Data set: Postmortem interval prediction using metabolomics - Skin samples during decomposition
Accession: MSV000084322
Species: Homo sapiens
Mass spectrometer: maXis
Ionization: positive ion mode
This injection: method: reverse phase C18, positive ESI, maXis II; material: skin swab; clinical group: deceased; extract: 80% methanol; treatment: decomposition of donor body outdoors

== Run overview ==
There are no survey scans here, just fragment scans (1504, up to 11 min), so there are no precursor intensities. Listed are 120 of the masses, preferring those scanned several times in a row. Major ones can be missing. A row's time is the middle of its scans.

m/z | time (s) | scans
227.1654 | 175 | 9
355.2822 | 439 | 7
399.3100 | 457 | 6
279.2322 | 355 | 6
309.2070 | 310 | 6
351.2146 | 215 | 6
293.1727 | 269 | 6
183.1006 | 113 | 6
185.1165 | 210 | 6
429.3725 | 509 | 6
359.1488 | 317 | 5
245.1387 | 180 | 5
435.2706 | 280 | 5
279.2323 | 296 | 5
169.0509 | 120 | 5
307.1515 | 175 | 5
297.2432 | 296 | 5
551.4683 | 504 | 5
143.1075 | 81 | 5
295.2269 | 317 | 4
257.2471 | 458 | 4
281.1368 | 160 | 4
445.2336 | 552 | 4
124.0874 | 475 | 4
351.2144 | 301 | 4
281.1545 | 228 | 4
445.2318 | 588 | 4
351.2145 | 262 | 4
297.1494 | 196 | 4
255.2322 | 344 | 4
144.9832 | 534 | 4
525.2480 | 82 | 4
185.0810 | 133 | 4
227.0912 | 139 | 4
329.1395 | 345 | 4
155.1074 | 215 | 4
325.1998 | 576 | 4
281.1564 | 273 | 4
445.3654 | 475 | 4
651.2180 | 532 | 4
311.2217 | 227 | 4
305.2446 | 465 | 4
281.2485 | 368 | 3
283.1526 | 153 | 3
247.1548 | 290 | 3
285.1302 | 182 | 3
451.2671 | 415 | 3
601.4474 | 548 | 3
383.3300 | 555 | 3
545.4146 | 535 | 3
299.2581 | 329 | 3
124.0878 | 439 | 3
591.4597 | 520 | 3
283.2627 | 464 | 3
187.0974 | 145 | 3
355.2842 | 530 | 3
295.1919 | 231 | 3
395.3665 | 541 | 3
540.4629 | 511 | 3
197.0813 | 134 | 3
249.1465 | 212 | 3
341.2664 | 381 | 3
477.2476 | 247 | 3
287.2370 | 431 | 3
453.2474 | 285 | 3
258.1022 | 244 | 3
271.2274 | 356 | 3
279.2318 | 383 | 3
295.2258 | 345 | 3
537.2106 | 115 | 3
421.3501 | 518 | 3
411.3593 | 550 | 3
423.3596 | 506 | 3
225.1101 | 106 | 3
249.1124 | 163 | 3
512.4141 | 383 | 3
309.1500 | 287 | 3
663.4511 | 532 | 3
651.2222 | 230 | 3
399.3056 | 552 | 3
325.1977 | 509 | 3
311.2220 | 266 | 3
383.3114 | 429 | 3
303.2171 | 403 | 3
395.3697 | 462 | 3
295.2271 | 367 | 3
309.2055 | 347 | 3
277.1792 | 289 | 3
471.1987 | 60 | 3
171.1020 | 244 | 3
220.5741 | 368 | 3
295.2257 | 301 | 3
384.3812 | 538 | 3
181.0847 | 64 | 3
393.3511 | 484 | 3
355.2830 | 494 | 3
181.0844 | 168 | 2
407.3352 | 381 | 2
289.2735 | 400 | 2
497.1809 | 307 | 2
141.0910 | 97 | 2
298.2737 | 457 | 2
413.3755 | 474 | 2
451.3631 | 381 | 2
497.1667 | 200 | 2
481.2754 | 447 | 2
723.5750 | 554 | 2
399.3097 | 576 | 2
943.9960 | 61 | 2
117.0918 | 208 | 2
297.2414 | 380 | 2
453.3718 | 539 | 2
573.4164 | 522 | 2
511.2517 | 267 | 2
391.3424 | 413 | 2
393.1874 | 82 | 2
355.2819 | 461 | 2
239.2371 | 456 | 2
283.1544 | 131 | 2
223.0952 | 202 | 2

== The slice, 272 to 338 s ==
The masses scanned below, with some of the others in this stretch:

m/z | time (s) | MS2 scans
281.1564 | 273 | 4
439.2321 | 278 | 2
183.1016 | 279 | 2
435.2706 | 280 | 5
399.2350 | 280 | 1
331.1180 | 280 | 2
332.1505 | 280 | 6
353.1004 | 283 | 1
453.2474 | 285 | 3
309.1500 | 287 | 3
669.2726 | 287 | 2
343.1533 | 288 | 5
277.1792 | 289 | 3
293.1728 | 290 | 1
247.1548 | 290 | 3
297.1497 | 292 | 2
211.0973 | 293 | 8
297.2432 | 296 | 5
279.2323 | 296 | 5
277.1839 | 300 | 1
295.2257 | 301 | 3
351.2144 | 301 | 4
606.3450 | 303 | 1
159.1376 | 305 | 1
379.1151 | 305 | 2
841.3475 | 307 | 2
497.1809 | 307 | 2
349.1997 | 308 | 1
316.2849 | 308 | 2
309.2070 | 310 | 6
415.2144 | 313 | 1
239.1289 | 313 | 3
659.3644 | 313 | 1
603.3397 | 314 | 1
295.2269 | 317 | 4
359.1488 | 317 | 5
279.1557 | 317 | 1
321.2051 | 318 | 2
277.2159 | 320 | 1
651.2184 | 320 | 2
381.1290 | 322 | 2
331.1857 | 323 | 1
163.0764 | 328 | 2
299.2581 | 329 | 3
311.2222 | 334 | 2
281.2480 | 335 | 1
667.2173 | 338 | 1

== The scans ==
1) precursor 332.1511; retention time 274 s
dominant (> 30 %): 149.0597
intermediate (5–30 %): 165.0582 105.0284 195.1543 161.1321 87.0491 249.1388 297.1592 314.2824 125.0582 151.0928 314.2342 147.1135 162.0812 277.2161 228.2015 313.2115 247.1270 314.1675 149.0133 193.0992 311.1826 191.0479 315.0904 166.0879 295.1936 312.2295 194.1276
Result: Ion formula C18H22NO5+; adduct and structure open. A better scan would help confirm this.
Peaks:
- 193.0992: C15H13+
- 166.0879: C9H12NO2+
- 161.1321: C12H17+
- 149.0597: C9H9O2+
- 125.0582: C7H9O2+

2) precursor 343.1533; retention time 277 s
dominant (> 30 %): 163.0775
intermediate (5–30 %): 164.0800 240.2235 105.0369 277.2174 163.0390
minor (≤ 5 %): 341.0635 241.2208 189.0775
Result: Ion formula C20H23O5+; adduct and structure open. Much of the strong signal is not assigned to this ion.

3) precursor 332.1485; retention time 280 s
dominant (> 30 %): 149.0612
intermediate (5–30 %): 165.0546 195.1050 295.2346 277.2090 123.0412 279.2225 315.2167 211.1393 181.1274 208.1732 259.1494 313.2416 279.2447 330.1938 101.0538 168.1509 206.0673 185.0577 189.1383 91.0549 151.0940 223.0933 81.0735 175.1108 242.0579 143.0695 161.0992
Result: Ion formula probably C18H22NO5+.

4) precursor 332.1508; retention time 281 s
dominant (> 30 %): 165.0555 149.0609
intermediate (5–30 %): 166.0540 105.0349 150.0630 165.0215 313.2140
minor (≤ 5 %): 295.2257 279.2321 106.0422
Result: C18H22NO5+; most likely C18H18O5 as [M+NH4]+. No structure assigned. A better scan would help confirm this.
Peaks:
- 165.0555: C9H9O3+
- 149.0609: C9H9O2+
- 105.0349: C7H5O+
Candidates for C18H18O5 [M+NH4]+, with the chance of each:
- 0.43 Diethylene glycol dibenzoate, O=C(OCCOCCOC(=O)c1ccccc1)c1ccccc1
- 0.57 none of these

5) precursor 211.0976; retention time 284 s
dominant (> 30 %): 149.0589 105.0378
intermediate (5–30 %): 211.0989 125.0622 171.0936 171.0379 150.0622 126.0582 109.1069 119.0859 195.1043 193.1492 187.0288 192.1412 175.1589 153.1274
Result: Ion formula probably C11H15O4+.
Peaks:
- 211.0989: C11H15O4+ (precursor)
- 149.0589: C9H9O2+ (loss of C2H6O2)
- 119.0859: C9H11+ (loss of C2H4O4)
Candidates for C11H14O4 [M+H]+, with the chance of each:
- 0.46 2-(2-Hydroxyethoxy)ethyl benzoate, O=C(OCCOCCO)c1ccccc1
- 0.54 none of these

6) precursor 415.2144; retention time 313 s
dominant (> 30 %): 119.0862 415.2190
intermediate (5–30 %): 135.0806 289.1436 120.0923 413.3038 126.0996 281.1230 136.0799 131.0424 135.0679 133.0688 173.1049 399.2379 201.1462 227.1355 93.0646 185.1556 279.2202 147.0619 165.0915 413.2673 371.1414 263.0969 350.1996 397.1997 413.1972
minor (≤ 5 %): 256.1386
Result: C24H31O6+; most likely C24H30O6 as [M+H]+. No structure assigned. A better scan would help confirm this.
Peaks:
- 397.1997: C24H29O5+ (loss of H2O)
- 289.1436: C17H21O4+
- 185.1556: C11H21O2+
- 165.0915: C10H13O2+
- 135.0806: C9H11O+
- 119.0862: C9H11+

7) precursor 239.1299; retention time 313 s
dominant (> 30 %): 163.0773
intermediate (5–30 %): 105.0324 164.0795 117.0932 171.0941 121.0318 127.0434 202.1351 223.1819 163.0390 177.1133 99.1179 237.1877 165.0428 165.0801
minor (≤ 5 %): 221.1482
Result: C13H19O4+; most likely C13H18O4 as [M+H]+. No structure assigned. Likely class: Benzene and substituted derivatives. A better scan would help confirm this.
Peaks:
- 163.0773: C10H11O2+ (loss of C3H8O2)
- 105.0324: C7H5O+
- 99.1179: C7H15+

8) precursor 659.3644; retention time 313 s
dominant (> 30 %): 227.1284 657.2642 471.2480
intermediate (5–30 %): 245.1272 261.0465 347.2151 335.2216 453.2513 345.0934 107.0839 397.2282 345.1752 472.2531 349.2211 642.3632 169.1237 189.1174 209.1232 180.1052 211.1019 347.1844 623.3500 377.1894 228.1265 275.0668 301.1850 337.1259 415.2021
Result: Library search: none. No formula scored well. Precursor loses 2 H2O to 623.3500.

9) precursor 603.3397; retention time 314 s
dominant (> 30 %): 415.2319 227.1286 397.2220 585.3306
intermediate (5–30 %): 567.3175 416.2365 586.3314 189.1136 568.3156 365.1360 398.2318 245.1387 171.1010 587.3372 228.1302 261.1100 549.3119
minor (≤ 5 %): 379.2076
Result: Ion formula probably C30H51O12+.
Peaks:
- 585.3306: C30H49O11+ (loss of H2O)
- 567.3175: C30H47O10+ (loss of 2 H2O)
- 549.3119: C30H45O9+ (loss of 3 H2O)
- 415.2319: C21H35O8+
- 397.2220: C21H33O7+
- 379.2076: C21H31O6+
- 261.1100: C15H17O4+
- 245.1387: C12H21O5+
- 227.1286: C12H19O4+
- 189.1136: C9H17O4+
- 171.1010: C9H15O3+

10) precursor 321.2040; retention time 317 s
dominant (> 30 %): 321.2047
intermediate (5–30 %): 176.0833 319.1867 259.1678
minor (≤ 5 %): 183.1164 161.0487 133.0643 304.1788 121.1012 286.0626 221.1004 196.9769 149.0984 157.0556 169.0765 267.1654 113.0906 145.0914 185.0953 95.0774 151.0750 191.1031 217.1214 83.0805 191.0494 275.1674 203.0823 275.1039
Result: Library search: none. Tentative formulas, best first: C14H29N2O6+ 0.12. Precursor loses NH3 to 304.1788.

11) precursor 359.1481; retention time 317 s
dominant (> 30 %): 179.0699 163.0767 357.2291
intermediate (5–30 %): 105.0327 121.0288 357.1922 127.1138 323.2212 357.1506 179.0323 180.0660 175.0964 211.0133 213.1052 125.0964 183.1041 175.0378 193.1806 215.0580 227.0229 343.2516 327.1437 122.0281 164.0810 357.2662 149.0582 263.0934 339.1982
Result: C20H23O6+; most likely C20H22O6 as [M+H]+. No structure assigned.
Peaks:
- 263.0934: C14H15O5+ (loss of C6H8O)
- 179.0699: C10H11O3+
- 179.0323: C9H7O4+
- 175.0964: C8H15O4+
- 175.0378: C10H7O3+
- 163.0767: C10H11O2+
- 149.0582: C9H9O2+
- 125.0964: C8H13O+
- 121.0288: C7H5O2+
- 105.0327: C7H5O+

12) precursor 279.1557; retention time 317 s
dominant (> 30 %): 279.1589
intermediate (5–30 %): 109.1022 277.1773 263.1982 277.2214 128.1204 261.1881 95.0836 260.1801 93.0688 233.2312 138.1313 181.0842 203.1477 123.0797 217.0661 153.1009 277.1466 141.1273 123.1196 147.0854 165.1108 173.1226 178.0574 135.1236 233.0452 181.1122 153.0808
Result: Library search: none. No formula scored well. By mass alone: 109.1022 C8H13+.

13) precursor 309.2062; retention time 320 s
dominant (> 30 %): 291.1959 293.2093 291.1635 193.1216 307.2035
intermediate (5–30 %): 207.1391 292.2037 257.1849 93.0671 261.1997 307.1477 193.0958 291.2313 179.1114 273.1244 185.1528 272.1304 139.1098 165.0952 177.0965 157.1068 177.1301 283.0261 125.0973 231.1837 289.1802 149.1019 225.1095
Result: Ion formula probably C18H29O4+.

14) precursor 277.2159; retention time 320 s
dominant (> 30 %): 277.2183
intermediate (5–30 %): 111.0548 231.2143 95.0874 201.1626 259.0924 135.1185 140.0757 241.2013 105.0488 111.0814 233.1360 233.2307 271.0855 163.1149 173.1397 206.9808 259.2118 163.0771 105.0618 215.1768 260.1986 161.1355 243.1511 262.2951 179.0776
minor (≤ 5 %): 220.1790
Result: Ion formula probably C18H29O2+.

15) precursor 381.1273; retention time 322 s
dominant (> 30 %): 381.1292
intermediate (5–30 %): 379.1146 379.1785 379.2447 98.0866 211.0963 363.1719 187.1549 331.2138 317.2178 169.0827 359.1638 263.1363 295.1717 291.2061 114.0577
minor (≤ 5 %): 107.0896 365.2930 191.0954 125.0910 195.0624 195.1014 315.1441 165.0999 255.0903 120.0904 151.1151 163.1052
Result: Ion formula probably C20H22NaO6+. Another ion of the same compound would help confirm this.

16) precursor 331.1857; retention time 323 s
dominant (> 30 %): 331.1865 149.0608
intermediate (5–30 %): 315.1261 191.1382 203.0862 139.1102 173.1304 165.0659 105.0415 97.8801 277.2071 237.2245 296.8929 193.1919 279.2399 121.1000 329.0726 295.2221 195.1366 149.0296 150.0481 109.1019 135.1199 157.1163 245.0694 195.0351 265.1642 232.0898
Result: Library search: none. Tentative formulas, best first: C15H27N2O6+ 0.09. By mass alone: 109.1019 C8H13+.

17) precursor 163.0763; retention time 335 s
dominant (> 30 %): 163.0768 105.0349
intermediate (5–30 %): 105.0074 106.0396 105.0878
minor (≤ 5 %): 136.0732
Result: Ion formula probably C10H11O2+. May be an in-source fragment.
Peaks:
- 163.0768: C10H11O2+ (precursor)
- 105.0349: C7H5O+ (loss of C3H6O)

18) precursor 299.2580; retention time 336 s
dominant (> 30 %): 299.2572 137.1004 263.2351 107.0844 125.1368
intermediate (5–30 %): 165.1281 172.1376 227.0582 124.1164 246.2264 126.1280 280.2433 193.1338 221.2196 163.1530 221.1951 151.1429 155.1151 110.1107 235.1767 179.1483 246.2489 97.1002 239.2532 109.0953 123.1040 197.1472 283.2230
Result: Ion formula probably C18H35O3+. Much of the strong signal is not assigned to this ion.

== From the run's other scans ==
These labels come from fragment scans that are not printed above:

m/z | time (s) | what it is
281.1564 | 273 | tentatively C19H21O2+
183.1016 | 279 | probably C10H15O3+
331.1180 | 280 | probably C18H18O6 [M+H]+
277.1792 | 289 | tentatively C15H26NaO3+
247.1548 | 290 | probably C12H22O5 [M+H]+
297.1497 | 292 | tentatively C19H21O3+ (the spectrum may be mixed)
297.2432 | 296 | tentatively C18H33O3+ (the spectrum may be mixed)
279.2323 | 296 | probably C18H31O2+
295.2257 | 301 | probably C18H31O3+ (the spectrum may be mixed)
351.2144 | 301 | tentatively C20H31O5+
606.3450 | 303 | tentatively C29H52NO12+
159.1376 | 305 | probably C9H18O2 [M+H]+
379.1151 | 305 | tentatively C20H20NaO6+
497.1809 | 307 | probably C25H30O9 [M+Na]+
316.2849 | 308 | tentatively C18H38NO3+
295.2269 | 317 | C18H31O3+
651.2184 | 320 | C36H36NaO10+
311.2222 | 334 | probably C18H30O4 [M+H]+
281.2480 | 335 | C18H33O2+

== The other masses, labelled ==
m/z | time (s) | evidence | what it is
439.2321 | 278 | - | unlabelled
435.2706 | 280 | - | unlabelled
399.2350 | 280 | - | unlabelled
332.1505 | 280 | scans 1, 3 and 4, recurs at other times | probably C18H18O5 [M+NH4]+ (perhaps background, or a peak's tail)
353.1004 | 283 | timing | probably [M+Na]+ of the molecule that gives 331.1180 (C18H18O6)
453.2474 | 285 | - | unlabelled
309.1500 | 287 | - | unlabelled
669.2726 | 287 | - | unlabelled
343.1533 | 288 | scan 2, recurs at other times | probably C20H23O5+ (the spectrum may be mixed) (perhaps background, or a peak's tail)
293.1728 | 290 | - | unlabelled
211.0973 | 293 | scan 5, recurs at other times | tentatively C11H15O4+ (perhaps background, or a peak's tail)
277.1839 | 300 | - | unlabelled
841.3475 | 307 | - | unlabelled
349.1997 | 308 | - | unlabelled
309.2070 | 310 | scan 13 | tentatively C18H29O4+
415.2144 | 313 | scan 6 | probably C24H30O6 [M+H]+
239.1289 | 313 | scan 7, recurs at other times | probably C13H18O4 [M+H]+ (perhaps background, or a peak's tail)
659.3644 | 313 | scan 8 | unlabelled
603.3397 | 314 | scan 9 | tentatively C30H51O12+
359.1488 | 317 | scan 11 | probably C20H22O6 [M+H]+
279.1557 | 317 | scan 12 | unlabelled
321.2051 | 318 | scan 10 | unlabelled
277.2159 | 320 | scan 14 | tentatively C18H29O2+
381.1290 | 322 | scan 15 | tentatively C20H22NaO6+
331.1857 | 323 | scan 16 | unlabelled
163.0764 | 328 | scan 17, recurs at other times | tentatively C10H11O2+ (perhaps background, or a peak's tail)
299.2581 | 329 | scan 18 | tentatively C18H35O3+ (the spectrum may be mixed)
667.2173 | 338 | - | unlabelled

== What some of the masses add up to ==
- At 280 s, 2 masses probably come from one molecule, C18H18O6: 331.1180 [M+H]+ and 353.1004 [M+Na]+.